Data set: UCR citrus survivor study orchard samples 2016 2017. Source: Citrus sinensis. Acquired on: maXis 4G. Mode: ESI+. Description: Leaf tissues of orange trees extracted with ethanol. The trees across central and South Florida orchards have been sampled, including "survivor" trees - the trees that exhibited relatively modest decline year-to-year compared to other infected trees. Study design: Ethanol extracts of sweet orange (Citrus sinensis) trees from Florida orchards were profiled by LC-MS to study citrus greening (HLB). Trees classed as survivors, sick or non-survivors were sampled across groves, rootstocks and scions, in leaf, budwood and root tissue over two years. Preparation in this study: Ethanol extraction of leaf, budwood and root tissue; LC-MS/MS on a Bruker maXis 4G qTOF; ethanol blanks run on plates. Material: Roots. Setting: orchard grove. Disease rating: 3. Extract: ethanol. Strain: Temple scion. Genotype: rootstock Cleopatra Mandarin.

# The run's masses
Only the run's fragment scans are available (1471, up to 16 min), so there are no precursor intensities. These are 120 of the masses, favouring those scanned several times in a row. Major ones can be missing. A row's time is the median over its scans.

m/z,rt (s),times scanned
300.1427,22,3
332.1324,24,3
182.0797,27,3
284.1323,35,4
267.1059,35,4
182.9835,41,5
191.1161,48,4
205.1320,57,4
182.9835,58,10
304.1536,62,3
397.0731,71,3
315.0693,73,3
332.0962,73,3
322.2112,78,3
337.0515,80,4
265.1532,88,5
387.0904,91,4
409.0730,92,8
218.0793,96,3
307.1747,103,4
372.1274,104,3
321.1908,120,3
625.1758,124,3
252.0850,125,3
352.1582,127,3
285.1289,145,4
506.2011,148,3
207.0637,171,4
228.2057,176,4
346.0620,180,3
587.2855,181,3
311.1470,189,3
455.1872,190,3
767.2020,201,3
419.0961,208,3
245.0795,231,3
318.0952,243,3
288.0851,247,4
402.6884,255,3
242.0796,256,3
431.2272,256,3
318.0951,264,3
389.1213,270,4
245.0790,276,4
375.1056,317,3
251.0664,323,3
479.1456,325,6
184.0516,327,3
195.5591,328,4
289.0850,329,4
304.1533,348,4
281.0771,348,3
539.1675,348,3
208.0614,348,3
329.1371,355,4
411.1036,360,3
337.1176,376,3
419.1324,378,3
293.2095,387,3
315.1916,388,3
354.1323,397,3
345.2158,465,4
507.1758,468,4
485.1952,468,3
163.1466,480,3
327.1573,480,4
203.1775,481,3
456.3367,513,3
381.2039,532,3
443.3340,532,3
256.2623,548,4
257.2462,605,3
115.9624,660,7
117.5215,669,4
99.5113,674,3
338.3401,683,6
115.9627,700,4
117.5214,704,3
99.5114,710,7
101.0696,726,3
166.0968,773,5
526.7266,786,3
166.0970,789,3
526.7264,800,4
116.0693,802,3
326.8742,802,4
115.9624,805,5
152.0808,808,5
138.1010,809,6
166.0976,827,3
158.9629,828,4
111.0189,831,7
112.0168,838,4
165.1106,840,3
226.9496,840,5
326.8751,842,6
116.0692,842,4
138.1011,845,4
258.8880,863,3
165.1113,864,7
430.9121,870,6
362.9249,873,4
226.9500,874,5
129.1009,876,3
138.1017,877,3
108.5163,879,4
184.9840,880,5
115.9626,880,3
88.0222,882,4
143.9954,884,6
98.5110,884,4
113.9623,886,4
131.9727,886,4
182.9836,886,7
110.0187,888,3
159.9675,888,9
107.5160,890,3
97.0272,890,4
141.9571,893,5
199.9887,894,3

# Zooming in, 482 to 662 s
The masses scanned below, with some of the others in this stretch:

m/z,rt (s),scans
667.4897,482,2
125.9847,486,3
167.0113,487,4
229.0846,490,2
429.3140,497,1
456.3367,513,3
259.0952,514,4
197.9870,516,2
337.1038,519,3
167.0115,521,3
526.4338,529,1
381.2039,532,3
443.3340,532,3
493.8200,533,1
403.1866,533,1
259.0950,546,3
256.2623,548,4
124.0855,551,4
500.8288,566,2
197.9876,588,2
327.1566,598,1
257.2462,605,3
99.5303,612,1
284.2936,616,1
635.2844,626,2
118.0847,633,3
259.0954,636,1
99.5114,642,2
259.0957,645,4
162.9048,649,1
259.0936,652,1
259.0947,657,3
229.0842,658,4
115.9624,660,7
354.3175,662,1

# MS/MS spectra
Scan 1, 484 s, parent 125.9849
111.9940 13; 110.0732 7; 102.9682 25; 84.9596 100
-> Reads as calcium adduct ion (CaC3H4NO2+). A better scan would help confirm this.

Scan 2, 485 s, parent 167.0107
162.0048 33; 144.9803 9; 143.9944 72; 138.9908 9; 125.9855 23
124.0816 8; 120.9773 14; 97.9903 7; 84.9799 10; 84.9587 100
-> Reads as inorganic or metal-containing ion.

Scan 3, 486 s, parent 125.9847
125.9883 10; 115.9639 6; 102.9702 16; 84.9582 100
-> Reads as calcium adduct ion (CaC3H4NO2+).

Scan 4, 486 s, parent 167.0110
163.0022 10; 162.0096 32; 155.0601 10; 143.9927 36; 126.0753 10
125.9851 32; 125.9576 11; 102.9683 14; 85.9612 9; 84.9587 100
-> Reads as inorganic or metal-containing ion.

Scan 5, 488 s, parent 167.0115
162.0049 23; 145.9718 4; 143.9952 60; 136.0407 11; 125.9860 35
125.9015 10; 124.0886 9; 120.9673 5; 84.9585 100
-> Reads as inorganic or metal-containing ion.

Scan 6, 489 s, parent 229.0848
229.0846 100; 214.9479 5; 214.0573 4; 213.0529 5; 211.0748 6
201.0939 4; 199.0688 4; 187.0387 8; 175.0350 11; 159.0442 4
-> Ion formula probably C14H13O3+.

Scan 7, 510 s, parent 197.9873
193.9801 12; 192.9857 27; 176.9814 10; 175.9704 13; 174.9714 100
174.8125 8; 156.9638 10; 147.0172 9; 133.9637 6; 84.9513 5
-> Reads as inorganic or metal-containing ion.

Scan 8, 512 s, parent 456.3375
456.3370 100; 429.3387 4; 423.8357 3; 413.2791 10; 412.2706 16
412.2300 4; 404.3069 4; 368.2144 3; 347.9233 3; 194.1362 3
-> C31H42N3+; most likely C31H42N3 as [M]+. No structure assigned.

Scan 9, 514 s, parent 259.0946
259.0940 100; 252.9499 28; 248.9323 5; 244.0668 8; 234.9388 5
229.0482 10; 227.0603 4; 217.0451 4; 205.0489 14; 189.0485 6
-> Ion formula C15H15O4+; adduct and structure open. A better scan would help confirm this.

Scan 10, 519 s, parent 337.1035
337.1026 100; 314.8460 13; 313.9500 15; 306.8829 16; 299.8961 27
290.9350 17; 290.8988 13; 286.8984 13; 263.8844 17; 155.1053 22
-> Ion formula probably C18H18NaO5+. A better scan would help confirm this. Much of the strong signal is not assigned to this ion.

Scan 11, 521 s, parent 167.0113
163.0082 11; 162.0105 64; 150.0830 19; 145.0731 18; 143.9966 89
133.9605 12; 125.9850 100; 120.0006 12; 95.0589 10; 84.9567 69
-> Reads as calcium adduct ion (CaC5H7N2O2+). A better scan would help confirm this.

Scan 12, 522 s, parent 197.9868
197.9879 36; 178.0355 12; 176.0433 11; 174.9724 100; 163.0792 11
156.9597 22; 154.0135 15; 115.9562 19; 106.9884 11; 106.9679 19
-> Reads as inorganic or metal-containing ion. A better scan would help confirm this.

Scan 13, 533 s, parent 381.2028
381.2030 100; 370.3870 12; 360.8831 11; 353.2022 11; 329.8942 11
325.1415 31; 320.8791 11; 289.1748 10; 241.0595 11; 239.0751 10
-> Ion formula probably C24H29O4+. A better scan would help confirm this.

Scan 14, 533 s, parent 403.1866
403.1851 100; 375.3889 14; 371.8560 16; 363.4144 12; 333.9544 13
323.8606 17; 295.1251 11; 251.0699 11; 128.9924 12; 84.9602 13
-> Ion formula probably C24H28NaO4+. Another ion of the same compound would help confirm this. Much of the strong signal is not assigned to this ion.

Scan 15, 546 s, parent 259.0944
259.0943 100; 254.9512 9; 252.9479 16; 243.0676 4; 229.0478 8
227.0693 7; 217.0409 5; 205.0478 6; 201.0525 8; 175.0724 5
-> Ion formula C15H15O4+; adduct and structure open. A better scan would help confirm this.

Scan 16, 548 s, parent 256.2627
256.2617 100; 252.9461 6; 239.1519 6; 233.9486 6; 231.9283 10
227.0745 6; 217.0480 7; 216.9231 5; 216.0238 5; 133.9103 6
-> Ion formula probably C16H34NO+. A better scan would help confirm this.

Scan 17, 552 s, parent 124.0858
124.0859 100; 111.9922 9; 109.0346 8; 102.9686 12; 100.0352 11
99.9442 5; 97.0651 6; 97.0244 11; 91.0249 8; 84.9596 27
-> Ion formula probably C6H10N3+. A better scan would help confirm this.

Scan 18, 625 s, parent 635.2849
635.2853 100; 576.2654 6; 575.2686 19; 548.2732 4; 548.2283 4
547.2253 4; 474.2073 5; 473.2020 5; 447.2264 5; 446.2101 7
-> C37H39N4O6+; most likely C37H38N4O6 as [M+H]+. No structure assigned. Class: Tetrapyrroles and derivatives. A better scan would help confirm this.
Annotated peaks: 473.2020 = C35H25N2+; 474.2073 = C32H28NO3+; 575.2686 = C35H35N4O4+ (C2H4O2 lost); 635.2853 = C37H39N4O6+ (precursor)

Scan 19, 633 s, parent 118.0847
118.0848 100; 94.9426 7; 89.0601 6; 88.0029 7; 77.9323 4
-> Reads as inorganic or metal-containing ion. A better scan would help confirm this.

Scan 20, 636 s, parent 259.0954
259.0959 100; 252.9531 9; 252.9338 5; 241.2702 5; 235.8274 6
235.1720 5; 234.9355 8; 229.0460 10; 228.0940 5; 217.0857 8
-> Ion formula C15H15O4+; adduct and structure open. A better scan would help confirm this.

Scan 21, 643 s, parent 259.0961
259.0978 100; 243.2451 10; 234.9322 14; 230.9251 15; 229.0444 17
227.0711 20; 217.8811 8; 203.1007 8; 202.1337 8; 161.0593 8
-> Ion formula probably C15H15O4+.

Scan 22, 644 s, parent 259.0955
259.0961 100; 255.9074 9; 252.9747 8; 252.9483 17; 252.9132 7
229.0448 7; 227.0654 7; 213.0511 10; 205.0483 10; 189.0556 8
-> Ion formula C15H15O4+; adduct and structure open. A better scan would help confirm this.

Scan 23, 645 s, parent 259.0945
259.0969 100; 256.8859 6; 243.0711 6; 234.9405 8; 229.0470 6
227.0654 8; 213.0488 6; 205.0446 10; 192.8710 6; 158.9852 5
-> Ion formula C15H15O4+; adduct and structure open. A better scan would help confirm this.

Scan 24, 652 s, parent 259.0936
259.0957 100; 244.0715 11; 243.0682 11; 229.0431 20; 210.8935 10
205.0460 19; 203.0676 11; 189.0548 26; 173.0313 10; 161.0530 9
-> Ion formula probably C13H16NaO4+.

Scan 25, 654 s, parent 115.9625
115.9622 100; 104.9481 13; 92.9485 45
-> Reads as inorganic or metal-containing ion. A better scan would help confirm this.

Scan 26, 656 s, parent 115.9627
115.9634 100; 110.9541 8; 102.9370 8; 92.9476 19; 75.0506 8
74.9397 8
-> Reads as inorganic or metal-containing ion. A better scan would help confirm this.

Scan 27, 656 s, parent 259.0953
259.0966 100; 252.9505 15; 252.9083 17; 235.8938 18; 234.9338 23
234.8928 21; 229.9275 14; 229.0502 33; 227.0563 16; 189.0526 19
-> Ion formula C15H15O4+; adduct and structure open. A better scan would help confirm this. Much of the strong signal is not assigned to this ion.

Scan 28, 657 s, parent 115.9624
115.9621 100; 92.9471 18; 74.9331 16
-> Reads as inorganic or metal-containing ion. A better scan would help confirm this.

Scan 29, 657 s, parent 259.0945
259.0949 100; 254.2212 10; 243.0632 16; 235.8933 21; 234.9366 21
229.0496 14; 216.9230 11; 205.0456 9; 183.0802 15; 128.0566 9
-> Ion formula C15H15O4+; adduct and structure open. A better scan would help confirm this.

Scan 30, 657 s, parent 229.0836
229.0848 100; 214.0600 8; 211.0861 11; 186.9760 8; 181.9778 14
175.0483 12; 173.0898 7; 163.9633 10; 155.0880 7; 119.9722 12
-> Ion formula C14H13O3+; adduct and structure open. A better scan would help confirm this.

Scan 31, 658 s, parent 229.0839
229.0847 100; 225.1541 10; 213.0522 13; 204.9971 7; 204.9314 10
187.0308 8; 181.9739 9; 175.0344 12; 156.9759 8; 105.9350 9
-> Ion formula C14H13O3+; adduct and structure open. A better scan would help confirm this.

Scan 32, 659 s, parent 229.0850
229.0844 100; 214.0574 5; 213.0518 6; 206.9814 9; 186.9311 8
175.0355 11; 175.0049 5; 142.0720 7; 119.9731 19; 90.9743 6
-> Ion formula C14H13O3+; adduct and structure open. A better scan would help confirm this.

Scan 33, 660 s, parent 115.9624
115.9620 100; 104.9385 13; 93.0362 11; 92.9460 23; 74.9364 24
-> Reads as inorganic or metal-containing ion. A better scan would help confirm this.

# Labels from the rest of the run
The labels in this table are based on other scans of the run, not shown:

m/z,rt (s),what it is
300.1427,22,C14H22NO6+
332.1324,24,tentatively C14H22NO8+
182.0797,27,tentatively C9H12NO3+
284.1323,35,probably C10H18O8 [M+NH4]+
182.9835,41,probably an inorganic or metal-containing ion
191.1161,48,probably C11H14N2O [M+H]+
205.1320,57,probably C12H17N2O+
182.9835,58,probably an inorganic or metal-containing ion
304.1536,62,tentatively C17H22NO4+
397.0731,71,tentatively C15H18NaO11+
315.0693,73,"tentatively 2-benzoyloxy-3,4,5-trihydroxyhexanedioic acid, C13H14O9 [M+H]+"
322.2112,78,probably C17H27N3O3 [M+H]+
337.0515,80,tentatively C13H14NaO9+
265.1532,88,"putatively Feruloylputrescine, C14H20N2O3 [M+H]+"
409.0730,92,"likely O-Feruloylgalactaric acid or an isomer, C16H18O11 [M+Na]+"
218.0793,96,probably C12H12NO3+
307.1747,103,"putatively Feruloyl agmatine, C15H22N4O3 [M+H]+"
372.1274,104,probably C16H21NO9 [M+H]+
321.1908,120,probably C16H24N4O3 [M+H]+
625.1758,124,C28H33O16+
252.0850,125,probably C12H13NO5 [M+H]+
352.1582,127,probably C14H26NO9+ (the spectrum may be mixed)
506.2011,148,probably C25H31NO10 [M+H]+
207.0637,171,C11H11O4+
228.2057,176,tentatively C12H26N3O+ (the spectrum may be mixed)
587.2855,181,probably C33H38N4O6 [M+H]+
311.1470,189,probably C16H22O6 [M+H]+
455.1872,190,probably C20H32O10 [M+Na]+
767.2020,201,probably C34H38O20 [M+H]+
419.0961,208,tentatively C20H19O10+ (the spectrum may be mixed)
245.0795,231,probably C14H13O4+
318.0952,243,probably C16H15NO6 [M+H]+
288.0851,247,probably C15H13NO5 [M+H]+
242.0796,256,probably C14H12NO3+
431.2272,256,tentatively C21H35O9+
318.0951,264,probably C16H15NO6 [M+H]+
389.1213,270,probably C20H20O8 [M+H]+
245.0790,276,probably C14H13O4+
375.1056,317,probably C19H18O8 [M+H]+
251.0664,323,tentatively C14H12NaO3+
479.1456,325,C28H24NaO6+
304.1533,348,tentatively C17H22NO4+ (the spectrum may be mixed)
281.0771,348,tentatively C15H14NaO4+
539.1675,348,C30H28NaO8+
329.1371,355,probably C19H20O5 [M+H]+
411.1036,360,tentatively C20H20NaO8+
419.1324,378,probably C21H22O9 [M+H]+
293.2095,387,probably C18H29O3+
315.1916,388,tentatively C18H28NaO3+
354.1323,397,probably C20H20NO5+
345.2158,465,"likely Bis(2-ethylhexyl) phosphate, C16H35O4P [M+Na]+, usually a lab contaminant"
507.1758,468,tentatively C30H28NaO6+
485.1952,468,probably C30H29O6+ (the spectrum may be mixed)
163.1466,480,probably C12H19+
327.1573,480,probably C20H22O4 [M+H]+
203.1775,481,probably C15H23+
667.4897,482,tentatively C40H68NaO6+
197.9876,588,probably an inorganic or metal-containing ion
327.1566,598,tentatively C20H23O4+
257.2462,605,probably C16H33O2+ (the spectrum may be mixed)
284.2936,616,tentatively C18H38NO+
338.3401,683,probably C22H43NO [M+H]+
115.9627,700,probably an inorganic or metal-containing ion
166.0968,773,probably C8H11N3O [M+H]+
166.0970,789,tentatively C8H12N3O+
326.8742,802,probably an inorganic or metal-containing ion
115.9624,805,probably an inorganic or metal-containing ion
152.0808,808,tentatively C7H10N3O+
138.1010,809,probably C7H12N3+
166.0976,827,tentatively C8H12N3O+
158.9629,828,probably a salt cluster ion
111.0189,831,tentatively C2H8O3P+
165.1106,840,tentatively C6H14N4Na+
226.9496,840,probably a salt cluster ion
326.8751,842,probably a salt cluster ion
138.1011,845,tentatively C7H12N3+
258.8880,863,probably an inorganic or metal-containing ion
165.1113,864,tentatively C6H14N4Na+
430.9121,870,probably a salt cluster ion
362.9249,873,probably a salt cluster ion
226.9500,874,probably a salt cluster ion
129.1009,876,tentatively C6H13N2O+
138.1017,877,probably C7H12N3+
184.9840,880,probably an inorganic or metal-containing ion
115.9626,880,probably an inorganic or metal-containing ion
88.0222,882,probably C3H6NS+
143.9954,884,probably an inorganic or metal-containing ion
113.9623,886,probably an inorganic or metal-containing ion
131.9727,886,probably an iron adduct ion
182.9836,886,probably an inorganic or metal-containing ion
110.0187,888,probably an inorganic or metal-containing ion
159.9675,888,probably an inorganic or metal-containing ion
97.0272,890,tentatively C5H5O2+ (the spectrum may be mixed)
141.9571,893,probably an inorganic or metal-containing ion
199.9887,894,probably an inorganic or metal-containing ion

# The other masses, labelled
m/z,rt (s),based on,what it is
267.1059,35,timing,probably [M+H]+ of the molecule that gives 284.1323 (C10H18O8)
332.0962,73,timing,probably [M+NH4]+ of the molecule that gives 315.0693 (C13H14O9)
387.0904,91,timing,probably [M+H]+ of the molecule that gives 409.0730 (likely O-Feruloylgalactaric acid or an isomer)
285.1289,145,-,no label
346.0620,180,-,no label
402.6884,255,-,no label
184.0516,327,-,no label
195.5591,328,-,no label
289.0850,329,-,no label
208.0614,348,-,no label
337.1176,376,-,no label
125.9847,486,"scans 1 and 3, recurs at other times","probably a calcium adduct ion (perhaps background, or a peak's tail)"
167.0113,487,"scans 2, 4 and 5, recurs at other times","probably an inorganic or metal-containing ion (perhaps background, or a peak's tail)"
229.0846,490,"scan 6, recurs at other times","tentatively C14H13O3+ (perhaps background, or a peak's tail)"
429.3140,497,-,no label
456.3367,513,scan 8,probably C31H42N3 [M]+
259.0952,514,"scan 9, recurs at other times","probably C15H15O4+ (perhaps background, or a peak's tail)"
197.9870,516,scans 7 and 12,probably an inorganic or metal-containing ion
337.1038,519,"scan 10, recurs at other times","tentatively C18H18NaO5+ (the spectrum may be mixed) (perhaps background, or a peak's tail)"
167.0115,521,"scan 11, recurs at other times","probably a calcium adduct ion (perhaps background, or a peak's tail)"
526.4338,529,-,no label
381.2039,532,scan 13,tentatively C24H29O4+
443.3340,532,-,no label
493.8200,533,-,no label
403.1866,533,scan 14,tentatively C24H28NaO4+ (the spectrum may be mixed)
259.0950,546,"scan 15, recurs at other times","probably C15H15O4+ (perhaps background, or a peak's tail)"
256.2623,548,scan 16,tentatively C16H34NO+
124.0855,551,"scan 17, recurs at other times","tentatively C6H10N3+ (perhaps background, or a peak's tail)"
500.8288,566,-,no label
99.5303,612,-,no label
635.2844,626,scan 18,probably C37H38N4O6 [M+H]+
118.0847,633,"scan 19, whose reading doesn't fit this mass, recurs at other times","no label (perhaps background, or a peak's tail)"
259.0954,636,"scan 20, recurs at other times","probably C15H15O4+ (perhaps background, or a peak's tail)"
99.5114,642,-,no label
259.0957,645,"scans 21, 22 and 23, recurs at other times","tentatively C15H15O4+ (perhaps background, or a peak's tail)"
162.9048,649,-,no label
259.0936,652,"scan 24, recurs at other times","tentatively C13H16NaO4+ (perhaps background, or a peak's tail)"
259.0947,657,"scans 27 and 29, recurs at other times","probably C15H15O4+ (the spectrum may be mixed) (perhaps background, or a peak's tail)"
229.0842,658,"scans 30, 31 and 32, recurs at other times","probably C14H13O3+ (perhaps background, or a peak's tail)"
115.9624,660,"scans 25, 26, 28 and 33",probably an inorganic or metal-containing ion
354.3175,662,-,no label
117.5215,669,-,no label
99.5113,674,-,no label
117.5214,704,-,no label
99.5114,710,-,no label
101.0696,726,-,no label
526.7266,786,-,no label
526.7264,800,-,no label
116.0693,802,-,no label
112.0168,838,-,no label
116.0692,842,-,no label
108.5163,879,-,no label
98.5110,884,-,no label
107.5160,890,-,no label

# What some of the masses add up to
- At 35 s, 2 masses probably come from one molecule, C10H18O8: 284.1323 [M+NH4]+ and 267.1059 [M+H]+.
- At 73 s, 2 masses probably come from one molecule, tentatively 2-benzoyloxy-3,4,5-trihydroxyhexanedioic acid (C13H14O9): 315.0693 [M+H]+ and 332.0962 [M+NH4]+.
- At 92 s, 2 masses probably come from one molecule, likely O-Feruloylgalactaric acid or an isomer (C16H18O11): 409.0730 [M+Na]+ and 387.0904 [M+H]+.